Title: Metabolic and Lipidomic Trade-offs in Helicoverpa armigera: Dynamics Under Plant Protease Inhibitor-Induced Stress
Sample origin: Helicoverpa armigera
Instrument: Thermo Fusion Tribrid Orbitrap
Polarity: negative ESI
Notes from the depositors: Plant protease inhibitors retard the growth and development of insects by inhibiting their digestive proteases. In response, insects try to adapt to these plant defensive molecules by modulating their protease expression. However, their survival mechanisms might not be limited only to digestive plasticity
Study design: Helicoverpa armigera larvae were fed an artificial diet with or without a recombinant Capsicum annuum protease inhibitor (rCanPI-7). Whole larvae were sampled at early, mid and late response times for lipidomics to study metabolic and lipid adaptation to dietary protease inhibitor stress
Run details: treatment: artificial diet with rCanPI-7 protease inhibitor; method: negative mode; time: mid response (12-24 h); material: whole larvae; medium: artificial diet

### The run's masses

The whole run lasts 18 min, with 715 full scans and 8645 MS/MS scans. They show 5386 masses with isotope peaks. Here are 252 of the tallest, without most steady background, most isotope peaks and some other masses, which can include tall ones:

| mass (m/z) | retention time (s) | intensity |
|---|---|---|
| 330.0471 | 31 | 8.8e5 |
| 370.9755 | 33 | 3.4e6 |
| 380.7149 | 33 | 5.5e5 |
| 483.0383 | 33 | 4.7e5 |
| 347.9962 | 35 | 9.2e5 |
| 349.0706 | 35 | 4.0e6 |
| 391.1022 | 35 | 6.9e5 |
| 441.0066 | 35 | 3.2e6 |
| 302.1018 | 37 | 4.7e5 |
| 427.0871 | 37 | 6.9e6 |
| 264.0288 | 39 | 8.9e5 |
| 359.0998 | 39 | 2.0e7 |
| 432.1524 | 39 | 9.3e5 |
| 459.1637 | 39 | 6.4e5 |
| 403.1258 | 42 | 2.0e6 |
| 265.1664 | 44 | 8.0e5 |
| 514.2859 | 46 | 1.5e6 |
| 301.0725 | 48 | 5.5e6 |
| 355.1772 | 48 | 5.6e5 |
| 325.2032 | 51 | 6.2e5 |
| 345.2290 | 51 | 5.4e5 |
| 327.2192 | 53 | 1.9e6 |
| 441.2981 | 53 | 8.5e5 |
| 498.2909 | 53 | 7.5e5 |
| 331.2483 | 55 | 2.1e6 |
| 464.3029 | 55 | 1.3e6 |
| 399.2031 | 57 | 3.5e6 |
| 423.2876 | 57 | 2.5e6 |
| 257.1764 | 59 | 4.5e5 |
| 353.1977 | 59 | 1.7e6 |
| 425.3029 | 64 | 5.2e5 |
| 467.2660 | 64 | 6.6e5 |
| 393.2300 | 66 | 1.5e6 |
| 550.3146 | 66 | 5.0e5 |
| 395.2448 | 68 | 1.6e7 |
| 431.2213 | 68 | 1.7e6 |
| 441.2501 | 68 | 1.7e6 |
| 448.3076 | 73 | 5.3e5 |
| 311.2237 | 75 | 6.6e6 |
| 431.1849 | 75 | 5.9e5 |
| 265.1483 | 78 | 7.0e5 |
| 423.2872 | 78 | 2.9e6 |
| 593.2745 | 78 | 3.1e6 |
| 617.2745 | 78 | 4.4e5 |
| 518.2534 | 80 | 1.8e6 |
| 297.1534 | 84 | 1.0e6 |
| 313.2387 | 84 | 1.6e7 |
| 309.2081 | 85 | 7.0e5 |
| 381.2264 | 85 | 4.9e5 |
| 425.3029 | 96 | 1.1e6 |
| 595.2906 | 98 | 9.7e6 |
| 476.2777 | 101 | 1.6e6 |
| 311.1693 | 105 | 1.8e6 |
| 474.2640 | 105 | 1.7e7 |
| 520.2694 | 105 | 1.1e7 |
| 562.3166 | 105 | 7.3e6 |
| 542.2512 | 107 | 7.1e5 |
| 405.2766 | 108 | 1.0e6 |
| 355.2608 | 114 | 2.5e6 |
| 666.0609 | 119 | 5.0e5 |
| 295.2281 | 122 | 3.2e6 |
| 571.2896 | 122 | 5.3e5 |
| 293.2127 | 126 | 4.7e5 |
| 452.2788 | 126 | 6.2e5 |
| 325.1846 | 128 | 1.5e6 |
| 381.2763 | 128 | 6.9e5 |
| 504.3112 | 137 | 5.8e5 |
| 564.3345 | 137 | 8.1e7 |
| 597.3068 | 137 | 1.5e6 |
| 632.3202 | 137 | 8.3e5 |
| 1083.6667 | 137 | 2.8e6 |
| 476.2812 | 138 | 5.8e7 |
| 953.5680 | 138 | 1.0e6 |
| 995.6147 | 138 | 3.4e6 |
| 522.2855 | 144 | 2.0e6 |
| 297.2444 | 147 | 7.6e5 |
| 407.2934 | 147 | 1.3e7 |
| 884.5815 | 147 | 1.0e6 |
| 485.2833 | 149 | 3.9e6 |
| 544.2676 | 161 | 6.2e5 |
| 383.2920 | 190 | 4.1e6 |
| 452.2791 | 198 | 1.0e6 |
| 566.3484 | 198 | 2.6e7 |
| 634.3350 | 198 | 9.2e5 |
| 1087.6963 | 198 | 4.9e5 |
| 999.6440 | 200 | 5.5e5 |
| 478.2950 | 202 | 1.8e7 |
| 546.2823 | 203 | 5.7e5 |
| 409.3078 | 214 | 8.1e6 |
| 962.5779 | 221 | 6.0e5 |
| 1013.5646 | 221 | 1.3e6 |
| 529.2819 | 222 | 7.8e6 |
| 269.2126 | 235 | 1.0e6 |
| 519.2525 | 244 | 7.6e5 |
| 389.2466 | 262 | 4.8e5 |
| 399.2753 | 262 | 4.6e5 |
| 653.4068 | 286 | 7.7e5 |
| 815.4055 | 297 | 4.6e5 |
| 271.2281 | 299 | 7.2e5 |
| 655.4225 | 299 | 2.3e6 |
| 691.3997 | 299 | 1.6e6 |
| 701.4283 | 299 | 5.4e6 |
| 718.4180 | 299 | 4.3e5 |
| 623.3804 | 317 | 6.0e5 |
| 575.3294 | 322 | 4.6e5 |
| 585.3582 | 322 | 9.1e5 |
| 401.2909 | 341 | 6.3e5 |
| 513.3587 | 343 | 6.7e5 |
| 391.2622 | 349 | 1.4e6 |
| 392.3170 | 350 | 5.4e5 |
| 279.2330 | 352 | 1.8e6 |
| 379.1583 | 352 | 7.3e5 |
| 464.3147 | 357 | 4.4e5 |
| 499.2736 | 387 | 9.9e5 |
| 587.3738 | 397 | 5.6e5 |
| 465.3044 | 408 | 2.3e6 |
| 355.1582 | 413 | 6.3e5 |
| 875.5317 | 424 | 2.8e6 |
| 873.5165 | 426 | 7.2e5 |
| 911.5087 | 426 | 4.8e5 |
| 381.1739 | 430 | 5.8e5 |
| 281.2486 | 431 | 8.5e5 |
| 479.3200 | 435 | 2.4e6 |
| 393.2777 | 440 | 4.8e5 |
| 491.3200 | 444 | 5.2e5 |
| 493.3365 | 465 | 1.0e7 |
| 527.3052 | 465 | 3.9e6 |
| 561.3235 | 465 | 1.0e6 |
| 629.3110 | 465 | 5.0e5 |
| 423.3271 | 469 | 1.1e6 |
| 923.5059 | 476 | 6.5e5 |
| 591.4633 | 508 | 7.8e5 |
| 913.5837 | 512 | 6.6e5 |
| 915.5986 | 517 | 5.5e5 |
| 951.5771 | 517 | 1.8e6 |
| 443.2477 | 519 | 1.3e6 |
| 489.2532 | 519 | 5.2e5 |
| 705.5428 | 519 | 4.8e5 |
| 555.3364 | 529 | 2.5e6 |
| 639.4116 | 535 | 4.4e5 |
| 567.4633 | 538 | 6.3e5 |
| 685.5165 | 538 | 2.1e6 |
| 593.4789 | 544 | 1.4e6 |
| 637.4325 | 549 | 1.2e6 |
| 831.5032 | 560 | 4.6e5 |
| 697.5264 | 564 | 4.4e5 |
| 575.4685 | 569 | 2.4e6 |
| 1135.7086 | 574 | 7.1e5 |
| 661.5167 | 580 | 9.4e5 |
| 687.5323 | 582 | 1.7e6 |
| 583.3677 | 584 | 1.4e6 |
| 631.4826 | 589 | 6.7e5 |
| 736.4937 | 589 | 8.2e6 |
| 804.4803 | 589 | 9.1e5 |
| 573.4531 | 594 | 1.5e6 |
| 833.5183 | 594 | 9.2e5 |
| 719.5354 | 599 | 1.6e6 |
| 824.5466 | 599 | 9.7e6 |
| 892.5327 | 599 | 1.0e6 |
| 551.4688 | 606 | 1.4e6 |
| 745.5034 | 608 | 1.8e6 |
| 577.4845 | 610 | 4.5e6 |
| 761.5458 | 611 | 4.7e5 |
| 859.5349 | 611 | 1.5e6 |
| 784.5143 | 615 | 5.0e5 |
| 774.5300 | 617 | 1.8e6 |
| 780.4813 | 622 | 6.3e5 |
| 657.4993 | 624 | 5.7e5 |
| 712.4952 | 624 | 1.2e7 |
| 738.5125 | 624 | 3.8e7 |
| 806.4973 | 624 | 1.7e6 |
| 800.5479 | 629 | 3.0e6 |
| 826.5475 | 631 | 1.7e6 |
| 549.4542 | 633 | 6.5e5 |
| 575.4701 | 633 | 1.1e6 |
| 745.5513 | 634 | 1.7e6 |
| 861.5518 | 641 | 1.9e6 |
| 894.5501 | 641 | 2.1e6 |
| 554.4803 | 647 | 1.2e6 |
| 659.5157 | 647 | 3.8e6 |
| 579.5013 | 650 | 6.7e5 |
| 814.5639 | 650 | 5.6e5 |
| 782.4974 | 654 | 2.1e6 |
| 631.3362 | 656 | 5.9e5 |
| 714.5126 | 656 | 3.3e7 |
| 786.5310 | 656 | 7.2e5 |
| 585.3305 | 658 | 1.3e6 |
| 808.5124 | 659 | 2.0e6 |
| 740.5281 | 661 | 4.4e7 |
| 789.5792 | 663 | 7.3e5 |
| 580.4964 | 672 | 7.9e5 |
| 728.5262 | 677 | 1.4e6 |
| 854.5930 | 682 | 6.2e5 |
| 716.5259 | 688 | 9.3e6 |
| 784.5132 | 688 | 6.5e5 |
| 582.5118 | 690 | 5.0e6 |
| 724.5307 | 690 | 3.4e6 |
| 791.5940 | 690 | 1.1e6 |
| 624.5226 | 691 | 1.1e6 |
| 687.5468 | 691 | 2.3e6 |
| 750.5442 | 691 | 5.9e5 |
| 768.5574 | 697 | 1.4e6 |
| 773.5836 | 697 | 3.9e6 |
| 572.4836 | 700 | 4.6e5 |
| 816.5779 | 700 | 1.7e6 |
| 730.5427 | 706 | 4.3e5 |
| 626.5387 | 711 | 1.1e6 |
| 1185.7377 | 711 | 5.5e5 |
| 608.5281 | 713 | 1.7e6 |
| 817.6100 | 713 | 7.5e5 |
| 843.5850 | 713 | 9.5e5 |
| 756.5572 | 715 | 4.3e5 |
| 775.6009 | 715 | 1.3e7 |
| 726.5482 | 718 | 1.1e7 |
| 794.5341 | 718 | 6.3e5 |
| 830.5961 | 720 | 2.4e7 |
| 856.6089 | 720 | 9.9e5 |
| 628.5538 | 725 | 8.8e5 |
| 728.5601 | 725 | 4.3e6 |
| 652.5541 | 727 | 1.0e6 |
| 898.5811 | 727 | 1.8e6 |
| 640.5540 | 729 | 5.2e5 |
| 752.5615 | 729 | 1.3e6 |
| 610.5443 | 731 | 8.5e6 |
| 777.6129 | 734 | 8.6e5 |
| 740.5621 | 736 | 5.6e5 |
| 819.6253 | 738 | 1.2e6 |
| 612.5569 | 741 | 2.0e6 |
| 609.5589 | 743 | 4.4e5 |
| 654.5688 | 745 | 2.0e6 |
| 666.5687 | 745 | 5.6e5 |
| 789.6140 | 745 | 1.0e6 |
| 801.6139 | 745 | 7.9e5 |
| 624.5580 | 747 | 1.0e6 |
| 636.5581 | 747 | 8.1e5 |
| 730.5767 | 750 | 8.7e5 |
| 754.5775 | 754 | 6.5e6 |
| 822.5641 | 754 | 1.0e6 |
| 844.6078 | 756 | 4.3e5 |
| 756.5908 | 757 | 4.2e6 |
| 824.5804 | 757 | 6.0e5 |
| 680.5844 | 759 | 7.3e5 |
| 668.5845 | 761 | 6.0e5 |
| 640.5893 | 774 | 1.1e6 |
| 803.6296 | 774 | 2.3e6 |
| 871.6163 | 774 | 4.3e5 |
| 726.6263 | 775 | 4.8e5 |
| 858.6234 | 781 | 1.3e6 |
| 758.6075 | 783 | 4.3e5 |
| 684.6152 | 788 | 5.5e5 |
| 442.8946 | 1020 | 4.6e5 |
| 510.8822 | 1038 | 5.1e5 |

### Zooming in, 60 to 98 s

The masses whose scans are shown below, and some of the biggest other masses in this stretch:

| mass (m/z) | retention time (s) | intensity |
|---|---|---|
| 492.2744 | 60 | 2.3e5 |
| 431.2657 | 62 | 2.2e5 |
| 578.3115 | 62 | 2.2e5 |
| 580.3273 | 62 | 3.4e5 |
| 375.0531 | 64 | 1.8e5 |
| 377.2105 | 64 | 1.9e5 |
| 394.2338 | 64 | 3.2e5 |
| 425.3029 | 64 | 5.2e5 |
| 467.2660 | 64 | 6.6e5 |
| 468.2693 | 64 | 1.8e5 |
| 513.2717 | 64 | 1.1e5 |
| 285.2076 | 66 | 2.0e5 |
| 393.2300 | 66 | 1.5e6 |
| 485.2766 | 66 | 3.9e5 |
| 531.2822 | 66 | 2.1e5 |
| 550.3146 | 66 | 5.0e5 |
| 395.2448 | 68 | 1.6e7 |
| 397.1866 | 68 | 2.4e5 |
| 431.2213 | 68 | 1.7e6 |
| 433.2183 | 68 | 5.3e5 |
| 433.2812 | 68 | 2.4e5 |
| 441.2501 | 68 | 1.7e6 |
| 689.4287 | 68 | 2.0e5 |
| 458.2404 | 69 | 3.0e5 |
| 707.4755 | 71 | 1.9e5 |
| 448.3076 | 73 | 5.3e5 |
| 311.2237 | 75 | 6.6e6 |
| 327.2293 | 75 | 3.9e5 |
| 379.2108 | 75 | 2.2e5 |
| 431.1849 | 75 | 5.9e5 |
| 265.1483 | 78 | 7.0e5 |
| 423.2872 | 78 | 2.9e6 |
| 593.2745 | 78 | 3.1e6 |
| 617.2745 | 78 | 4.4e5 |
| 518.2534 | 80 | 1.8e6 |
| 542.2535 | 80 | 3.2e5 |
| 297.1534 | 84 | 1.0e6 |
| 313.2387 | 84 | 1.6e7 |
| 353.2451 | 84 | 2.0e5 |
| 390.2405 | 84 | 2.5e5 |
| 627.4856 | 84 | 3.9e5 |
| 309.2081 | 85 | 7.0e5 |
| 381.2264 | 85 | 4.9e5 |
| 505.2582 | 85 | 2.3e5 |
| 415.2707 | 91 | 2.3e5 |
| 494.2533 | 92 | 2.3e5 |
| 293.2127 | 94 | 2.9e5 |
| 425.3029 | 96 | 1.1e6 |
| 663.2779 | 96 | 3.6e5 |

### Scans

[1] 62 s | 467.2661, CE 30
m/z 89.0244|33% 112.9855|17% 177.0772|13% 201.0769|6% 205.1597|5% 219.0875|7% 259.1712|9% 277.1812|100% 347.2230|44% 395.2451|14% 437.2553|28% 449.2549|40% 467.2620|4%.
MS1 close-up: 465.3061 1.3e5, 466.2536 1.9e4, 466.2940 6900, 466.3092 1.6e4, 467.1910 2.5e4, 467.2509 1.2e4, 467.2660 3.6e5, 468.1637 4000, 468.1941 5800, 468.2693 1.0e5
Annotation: Tentative composition C25H39O8-.
Assigned peaks:
  m/z 467.2620 C25H39O8- precursor
  m/z 449.2549 C25H37O7- loss of H2O
  m/z 437.2553 C24H37O7- loss of CH2O
  m/z 395.2451 C22H35O6- loss of C3H4O2
  m/z 347.2230 C21H31O4- loss of C4H8O4
  m/z 277.1812 C17H25O3- loss of C8H14O5
  m/z 259.1712 C17H23O2-
  m/z 219.0875 C9H15O6-
  m/z 205.1597 C14H21O-
  m/z 201.0769 C9H13O5-
  m/z 177.0772 C7H13O5-
  m/z 89.0244 C3H5O3-

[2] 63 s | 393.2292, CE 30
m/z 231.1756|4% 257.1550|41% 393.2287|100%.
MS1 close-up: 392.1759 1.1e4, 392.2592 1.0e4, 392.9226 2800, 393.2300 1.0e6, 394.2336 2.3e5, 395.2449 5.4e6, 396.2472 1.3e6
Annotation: Likely formula C22H34O6 ([M-H]-, ion C22H33O6-).
Assigned peaks:
  m/z 393.2287 C22H33O6- precursor
  m/z 257.1550 C17H21O2- loss of C5H12O4
  m/z 231.1756 C16H23O- loss of C6H10O5
Ranked candidates for C22H34O6 [M-H]-:
  CC(C)(C)c1cc(C=CC(=O)OCC(CO)(CO)CO)cc(C(C)(C)C)c1O (in silico) (22%)
  other (78%)

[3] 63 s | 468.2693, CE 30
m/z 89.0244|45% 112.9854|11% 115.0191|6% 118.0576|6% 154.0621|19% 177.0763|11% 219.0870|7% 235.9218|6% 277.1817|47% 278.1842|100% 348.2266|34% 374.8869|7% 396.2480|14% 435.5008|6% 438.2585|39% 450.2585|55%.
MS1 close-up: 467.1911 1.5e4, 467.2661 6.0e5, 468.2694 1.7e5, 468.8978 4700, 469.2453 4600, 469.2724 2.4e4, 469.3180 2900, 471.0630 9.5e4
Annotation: Tentative composition C25H39O8-. The selected precursor is its M+1 isotope peak.

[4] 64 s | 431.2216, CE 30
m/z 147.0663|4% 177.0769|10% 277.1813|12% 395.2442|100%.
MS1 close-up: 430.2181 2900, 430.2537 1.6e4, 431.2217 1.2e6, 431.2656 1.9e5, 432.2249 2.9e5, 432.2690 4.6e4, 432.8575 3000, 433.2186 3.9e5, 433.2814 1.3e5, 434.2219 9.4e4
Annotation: Tentatively CC(C)(C)c1cc(CCC(=O)OCC(CO)(CO)CO)cc(C(C)(C)C)c1O (C22H36O6, [M+Cl]-).
Assigned peaks:
  m/z 395.2442 C22H35O6- loss of HCl
  m/z 277.1813 C17H25O3- loss of C5H11ClO3
  m/z 177.0769 C7H13O5-
  m/z 147.0663 C6H11O4-
Ranked candidates for C22H36O6 [M+Cl]-:
  CC(C)(C)c1cc(CCC(=O)OCC(CO)(CO)CO)cc(C(C)(C)C)c1O (51%)
  CC(C)(C)c1cc(CCC(=O)C(O)C(CO)(CO)CO)cc(C(C)(C)C)c1O (4%)
  CCCCc1cc(CCC(=O)OCC(CO)(CO)CO)cc(CCCC)c1O (3%)
  other (42%)

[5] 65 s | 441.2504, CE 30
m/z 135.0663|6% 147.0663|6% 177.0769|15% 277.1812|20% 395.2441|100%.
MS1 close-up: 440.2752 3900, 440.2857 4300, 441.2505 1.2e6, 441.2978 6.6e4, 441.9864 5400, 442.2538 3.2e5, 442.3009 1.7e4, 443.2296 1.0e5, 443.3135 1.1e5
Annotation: Appears at about the same time as scan 4, and together they fit one molecule, C22H36O6, as [M+Cl]- there and [M+HCOO]- here. So this ion is probably C23H37O8-.
Assigned peaks:
  m/z 395.2441 C22H35O6- loss of CH2O2
  m/z 277.1812 C17H25O3- loss of C6H12O5
  m/z 177.0769 C7H13O5-
  m/z 147.0663 C6H11O4-
  m/z 135.0663 C5H11O4-

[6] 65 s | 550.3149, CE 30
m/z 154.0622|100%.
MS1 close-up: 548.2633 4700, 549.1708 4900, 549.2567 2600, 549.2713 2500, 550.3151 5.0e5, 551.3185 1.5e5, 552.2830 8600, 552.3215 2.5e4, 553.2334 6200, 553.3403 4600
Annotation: Tentative composition C26H49NO9P-. Another ion of the same compound would help confirm this.

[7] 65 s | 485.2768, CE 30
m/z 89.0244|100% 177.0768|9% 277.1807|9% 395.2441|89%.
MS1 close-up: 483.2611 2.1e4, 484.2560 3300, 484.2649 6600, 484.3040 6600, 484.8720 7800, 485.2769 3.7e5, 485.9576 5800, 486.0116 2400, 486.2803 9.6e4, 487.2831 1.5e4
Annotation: Tentative composition C25H41O9-. Another ion of the same compound would help confirm this.
Assigned peaks:
  m/z 395.2441 C22H35O6- loss of C3H6O3
  m/z 277.1807 C17H25O3-
  m/z 177.0768 C7H13O5-
  m/z 89.0244 C3H5O3-

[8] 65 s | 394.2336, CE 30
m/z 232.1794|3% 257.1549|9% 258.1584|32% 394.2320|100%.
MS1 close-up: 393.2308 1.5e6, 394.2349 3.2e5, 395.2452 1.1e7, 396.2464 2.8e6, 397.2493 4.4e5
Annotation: Ion formula C22H33O6-; adduct and structure open. The selected precursor is its M+1 isotope peak.

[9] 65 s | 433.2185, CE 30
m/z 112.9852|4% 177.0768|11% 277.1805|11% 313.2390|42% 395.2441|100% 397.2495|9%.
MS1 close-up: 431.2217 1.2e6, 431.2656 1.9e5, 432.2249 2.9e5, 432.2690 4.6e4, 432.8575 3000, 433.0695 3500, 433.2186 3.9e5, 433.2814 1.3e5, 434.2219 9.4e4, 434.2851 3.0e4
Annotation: Tentative composition C22H34NaO7-. Another ion of the same compound would help confirm this. Some main peaks are unassigned, so the spectrum may be mixed.

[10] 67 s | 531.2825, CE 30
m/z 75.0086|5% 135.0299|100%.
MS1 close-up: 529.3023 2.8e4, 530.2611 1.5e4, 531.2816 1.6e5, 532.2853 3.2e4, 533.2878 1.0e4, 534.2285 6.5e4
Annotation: Tentative composition C26H43O11-. Another ion of the same compound would help confirm this.
Assigned peaks:
  m/z 135.0299 C4H7O5-
  m/z 75.0086 C2H3O3-

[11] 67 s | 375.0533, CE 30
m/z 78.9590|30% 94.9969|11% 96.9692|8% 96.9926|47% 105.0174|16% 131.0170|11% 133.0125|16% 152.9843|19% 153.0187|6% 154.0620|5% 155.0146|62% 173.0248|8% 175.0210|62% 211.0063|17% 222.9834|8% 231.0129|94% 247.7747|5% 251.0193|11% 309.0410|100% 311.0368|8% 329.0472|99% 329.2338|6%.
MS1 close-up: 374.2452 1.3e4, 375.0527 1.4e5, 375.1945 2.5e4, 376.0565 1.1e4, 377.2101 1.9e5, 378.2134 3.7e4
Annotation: Losses from the precursor: CH2O2 to 329.0472.

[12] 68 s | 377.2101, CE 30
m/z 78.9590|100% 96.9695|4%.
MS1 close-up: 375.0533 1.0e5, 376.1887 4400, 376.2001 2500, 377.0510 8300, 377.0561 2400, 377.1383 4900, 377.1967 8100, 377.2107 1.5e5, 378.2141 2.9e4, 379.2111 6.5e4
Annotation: Likely formula C18H35O6P ([M-H]-, ion C18H34O6P-).
Assigned peaks:
  m/z 96.9695 H2O4P-
  m/z 78.9590 O3P-
Ranked candidates for C18H35O6P [M-H]-:
  12-phosphonooxy-(9E)-octadecenoate, CCCCCCC(CC=CCCCCCCCC(=O)O)OP(=O)(O)O (10%)
  phosphono (Z,12R)-12-hydroxyoctadec-9-enoate, CCCCCCC(O)CC=CCCCCCCCC(=O)OP(=O)(O)O (9%)
  other (81%)

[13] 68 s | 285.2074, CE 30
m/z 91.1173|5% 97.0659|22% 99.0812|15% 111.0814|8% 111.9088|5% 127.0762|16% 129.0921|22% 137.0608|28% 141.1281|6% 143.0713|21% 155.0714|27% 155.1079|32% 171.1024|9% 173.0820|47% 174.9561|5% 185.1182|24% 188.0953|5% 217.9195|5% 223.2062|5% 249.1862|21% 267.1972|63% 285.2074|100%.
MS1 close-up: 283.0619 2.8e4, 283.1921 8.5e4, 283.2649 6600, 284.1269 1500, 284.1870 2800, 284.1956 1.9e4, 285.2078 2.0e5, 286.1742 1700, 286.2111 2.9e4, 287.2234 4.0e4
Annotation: Ion formula C16H29O4-; adduct and structure open. Likely class: Fatty Acyls.
Assigned peaks:
  m/z 285.2074 C16H29O4- precursor
  m/z 267.1972 C16H27O3- loss of H2O
  m/z 249.1862 C16H25O2- loss of 2 H2O
  m/z 223.2062 C15H27O- loss of CH2O3
  m/z 185.1182 C10H17O3- loss of C6H12O
  m/z 173.0820 C8H13O4- loss of C8H16
  m/z 171.1024 C9H15O3- loss of C7H14O
  m/z 155.1079 C9H15O2- loss of C7H14O2
  m/z 155.0714 C8H11O3- loss of C8H18O
  m/z 143.0713 C7H11O3- loss of C9H18O
  m/z 141.1281 C9H17O- loss of C7H12O3
  m/z 137.0608 C8H9O2-
  m/z 129.0921 C7H13O2- loss of C9H16O2
  m/z 127.0762 C7H11O2- loss of C9H18O2
  m/z 111.0814 C7H11O- loss of C9H18O3
  m/z 99.0812 C6H11O- loss of C10H18O3
  m/z 97.0659 C6H9O- loss of C10H20O3

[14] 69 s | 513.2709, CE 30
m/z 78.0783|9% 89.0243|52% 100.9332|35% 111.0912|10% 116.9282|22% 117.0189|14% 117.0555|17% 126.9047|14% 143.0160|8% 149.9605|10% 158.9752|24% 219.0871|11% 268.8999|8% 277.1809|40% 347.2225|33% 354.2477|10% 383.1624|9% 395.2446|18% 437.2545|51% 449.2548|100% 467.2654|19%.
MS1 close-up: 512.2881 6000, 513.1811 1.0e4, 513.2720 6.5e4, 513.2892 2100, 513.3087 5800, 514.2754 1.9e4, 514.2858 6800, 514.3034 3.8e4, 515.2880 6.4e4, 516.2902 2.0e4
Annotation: Tentative composition C26H41O10-.
Assigned peaks:
  m/z 467.2654 C25H39O8- loss of CH2O2
  m/z 449.2548 C25H37O7- loss of CH2O2 + H2O
  m/z 437.2545 C24H37O7- loss of C2H4O3
  m/z 395.2446 C22H35O6- loss of C4H6O4
  m/z 347.2225 C21H31O4- loss of C5H10O6
  m/z 277.1809 C17H25O3-
  m/z 219.0871 C9H15O6-
  m/z 117.0555 C5H9O3-
  m/z 117.0189 C4H5O4-
  m/z 89.0243 C3H5O3-

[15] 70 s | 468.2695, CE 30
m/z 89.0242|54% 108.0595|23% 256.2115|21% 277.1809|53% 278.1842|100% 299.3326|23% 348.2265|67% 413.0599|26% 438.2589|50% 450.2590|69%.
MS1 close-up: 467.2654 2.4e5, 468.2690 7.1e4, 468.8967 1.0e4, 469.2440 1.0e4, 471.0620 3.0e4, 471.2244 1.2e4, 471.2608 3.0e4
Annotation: Tentative composition C25H39O8-. The selected precursor is its M+1 isotope peak.

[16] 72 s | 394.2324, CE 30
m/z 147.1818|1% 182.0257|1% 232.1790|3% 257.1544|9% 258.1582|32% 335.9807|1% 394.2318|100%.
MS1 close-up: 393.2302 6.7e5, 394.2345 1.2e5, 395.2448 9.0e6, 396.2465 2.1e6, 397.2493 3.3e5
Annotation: Ion formula C22H33O6-; adduct and structure open. The selected precursor is its M+1 isotope peak.

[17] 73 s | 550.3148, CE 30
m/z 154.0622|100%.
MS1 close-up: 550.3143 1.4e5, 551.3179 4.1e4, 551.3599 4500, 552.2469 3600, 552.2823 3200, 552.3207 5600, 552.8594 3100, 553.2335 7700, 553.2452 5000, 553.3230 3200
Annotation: Tentative composition C26H49NO9P-. Another ion of the same compound would help confirm this.

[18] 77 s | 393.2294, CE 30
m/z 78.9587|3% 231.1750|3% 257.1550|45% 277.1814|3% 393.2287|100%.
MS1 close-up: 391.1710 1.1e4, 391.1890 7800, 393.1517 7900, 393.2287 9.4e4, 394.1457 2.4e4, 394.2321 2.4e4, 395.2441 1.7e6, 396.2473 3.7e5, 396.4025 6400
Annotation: Tentative composition C22H33O6-.
Assigned peaks:
  m/z 393.2287 C22H33O6- precursor
  m/z 277.1814 C17H25O3- loss of C5H8O3
  m/z 257.1550 C17H21O2- loss of C5H12O4
  m/z 231.1750 C16H23O- loss of C6H10O5

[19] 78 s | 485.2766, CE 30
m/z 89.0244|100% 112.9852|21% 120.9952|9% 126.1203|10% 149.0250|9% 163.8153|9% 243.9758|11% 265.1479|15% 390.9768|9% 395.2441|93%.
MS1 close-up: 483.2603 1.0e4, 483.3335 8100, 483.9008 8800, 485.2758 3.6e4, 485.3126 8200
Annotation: Tentative composition C25H41O9-. Another ion of the same compound would help confirm this.
Assigned peaks:
  m/z 395.2441 C22H35O6- loss of C3H6O3
  m/z 149.0250 C8H5O3-
  m/z 89.0244 C3H5O3-

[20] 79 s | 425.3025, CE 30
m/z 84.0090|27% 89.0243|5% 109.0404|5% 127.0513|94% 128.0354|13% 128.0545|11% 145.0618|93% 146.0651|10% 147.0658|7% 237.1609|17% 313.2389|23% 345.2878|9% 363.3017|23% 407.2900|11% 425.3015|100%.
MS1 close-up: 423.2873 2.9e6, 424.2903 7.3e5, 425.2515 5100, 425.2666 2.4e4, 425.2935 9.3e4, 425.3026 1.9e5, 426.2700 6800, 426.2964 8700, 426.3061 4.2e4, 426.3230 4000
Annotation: Likely formula C23H42N2O5 ([M-H]-, ion C23H41N2O5-). Likely class: Carboxylic acids and derivatives.
Assigned peaks:
  m/z 425.3015 C23H41N2O5- precursor
  m/z 407.2900 C23H39N2O4- loss of H2O
  m/z 363.3017 C22H39N2O2- loss of CH2O3
  m/z 313.2389 C18H33O4- loss of C5H8N2O
  m/z 237.1609 C13H21N2O2- loss of C10H20O3
  m/z 145.0618 C5H9N2O3-
  m/z 128.0354 C5H6NO3-
  m/z 127.0513 C5H7N2O2-
  m/z 109.0404 C5H5N2O-
  m/z 89.0243 C3H5O3-
  m/z 84.0090 C3H2NO2-
Ranked candidates for C23H42N2O5 [M-H]-:
  CCCCCCCCC1OC1CCCCCCCC(=O)NC(CCC(N)=O)C(=O)O (in silico) (5%)
  other (95%)

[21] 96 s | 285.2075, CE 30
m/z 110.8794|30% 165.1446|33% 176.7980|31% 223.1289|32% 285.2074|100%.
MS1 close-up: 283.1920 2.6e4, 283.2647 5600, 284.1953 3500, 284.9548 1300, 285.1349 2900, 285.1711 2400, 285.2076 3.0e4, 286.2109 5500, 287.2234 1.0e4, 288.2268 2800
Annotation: Tentative composition C16H29O4-. Some main peaks are unassigned, so the spectrum may be mixed.

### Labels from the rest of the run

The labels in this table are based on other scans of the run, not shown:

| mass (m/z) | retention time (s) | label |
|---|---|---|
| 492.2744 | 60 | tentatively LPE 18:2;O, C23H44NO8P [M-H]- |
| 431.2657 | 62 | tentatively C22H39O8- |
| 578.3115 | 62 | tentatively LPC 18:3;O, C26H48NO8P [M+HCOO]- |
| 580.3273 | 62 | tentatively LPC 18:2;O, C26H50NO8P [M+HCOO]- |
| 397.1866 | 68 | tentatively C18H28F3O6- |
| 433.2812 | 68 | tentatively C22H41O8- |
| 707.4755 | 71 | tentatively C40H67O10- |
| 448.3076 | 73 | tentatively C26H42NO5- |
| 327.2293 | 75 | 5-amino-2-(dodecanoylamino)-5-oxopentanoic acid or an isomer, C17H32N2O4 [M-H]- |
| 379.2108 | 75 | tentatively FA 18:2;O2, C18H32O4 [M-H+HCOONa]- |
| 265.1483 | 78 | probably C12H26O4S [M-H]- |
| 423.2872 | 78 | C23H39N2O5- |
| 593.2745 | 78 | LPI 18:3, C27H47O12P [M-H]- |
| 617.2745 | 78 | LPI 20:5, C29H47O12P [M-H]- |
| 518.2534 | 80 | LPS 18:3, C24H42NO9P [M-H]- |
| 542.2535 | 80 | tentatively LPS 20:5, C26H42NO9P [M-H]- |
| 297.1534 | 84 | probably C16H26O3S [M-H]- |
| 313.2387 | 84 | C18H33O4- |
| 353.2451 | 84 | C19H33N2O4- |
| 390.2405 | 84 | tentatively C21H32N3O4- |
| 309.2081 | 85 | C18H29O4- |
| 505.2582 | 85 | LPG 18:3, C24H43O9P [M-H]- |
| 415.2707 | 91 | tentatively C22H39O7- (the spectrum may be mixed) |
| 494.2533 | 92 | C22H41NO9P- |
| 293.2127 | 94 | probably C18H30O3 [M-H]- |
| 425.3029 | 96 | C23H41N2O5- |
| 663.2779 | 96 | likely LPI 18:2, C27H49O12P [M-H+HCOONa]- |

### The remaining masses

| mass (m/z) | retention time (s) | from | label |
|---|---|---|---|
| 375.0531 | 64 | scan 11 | not assigned |
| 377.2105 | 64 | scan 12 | probably C18H35O6P [M-H]- |
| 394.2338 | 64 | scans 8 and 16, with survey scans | probably an isotope peak of 393.2300 |
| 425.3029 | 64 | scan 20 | probably C23H42N2O5 [M-H]- |
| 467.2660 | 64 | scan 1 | tentatively C25H39O8- |
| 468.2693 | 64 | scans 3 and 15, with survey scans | probably an isotope peak of 467.2660 |
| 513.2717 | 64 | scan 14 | tentatively C26H41O10- |
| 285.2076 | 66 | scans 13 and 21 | C16H29O4- |
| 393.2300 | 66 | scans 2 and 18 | probably C22H34O6 [M-H]- |
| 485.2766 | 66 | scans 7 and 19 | tentatively C25H41O9- |
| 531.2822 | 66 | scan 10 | tentatively C26H43O11- |
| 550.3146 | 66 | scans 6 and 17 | tentatively C26H49NO9P- |
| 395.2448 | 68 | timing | probably [M-H]- of the molecule that gives 431.2213 (C22H36O6), usually a lab contaminant |
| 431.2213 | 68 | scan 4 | tentatively CC(C)(C)c1cc(CCC(=O)OCC(CO)(CO)CO)cc(C(C)(C)C)c1O, C22H36O6 [M+Cl]-, usually a lab contaminant |
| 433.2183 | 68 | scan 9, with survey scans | probably an isotope peak of 431.2213, and not the ion that its scan alone suggests |
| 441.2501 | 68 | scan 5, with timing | probably [M+HCOO]- of the molecule that gives 431.2213 (C22H36O6), usually a lab contaminant |
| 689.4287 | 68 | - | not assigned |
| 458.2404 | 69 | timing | probably [M+NO3]- of the molecule that gives 431.2213 (C22H36O6), usually a lab contaminant |
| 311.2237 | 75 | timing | probably [M-H]- of the molecule that gives 379.2108 (tentatively FA 18:2;O2) |
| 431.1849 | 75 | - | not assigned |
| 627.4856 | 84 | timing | probably [2M-H]- of the molecule that gives 313.2387 (C18H34O4) |
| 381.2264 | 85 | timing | probably [M-H+HCOONa]- of the molecule that gives 313.2387 (C18H34O4) |

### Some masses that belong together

- At 68 s, 4 masses probably come from one molecule, tentatively CC(C)(C)c1cc(CCC(=O)OCC(CO)(CO)CO)cc(C(C)(C)C)c1O (C22H36O6), usually a lab contaminant: 431.2213 [M+Cl]-, 395.2448 [M-H]-, 441.2501 [M+HCOO]- and 458.2404 [M+NO3]-.
- At 75 s, 2 masses probably come from one molecule, tentatively FA 18:2;O2 (C18H32O4): 379.2108 [M-H+HCOONa]- and 311.2237 [M-H]-.
- At 84 s, 3 masses probably come from one molecule, C18H34O4: 313.2387 [M-H]-, 381.2264 [M-H+HCOONa]- and 627.4856 [2M-H]-.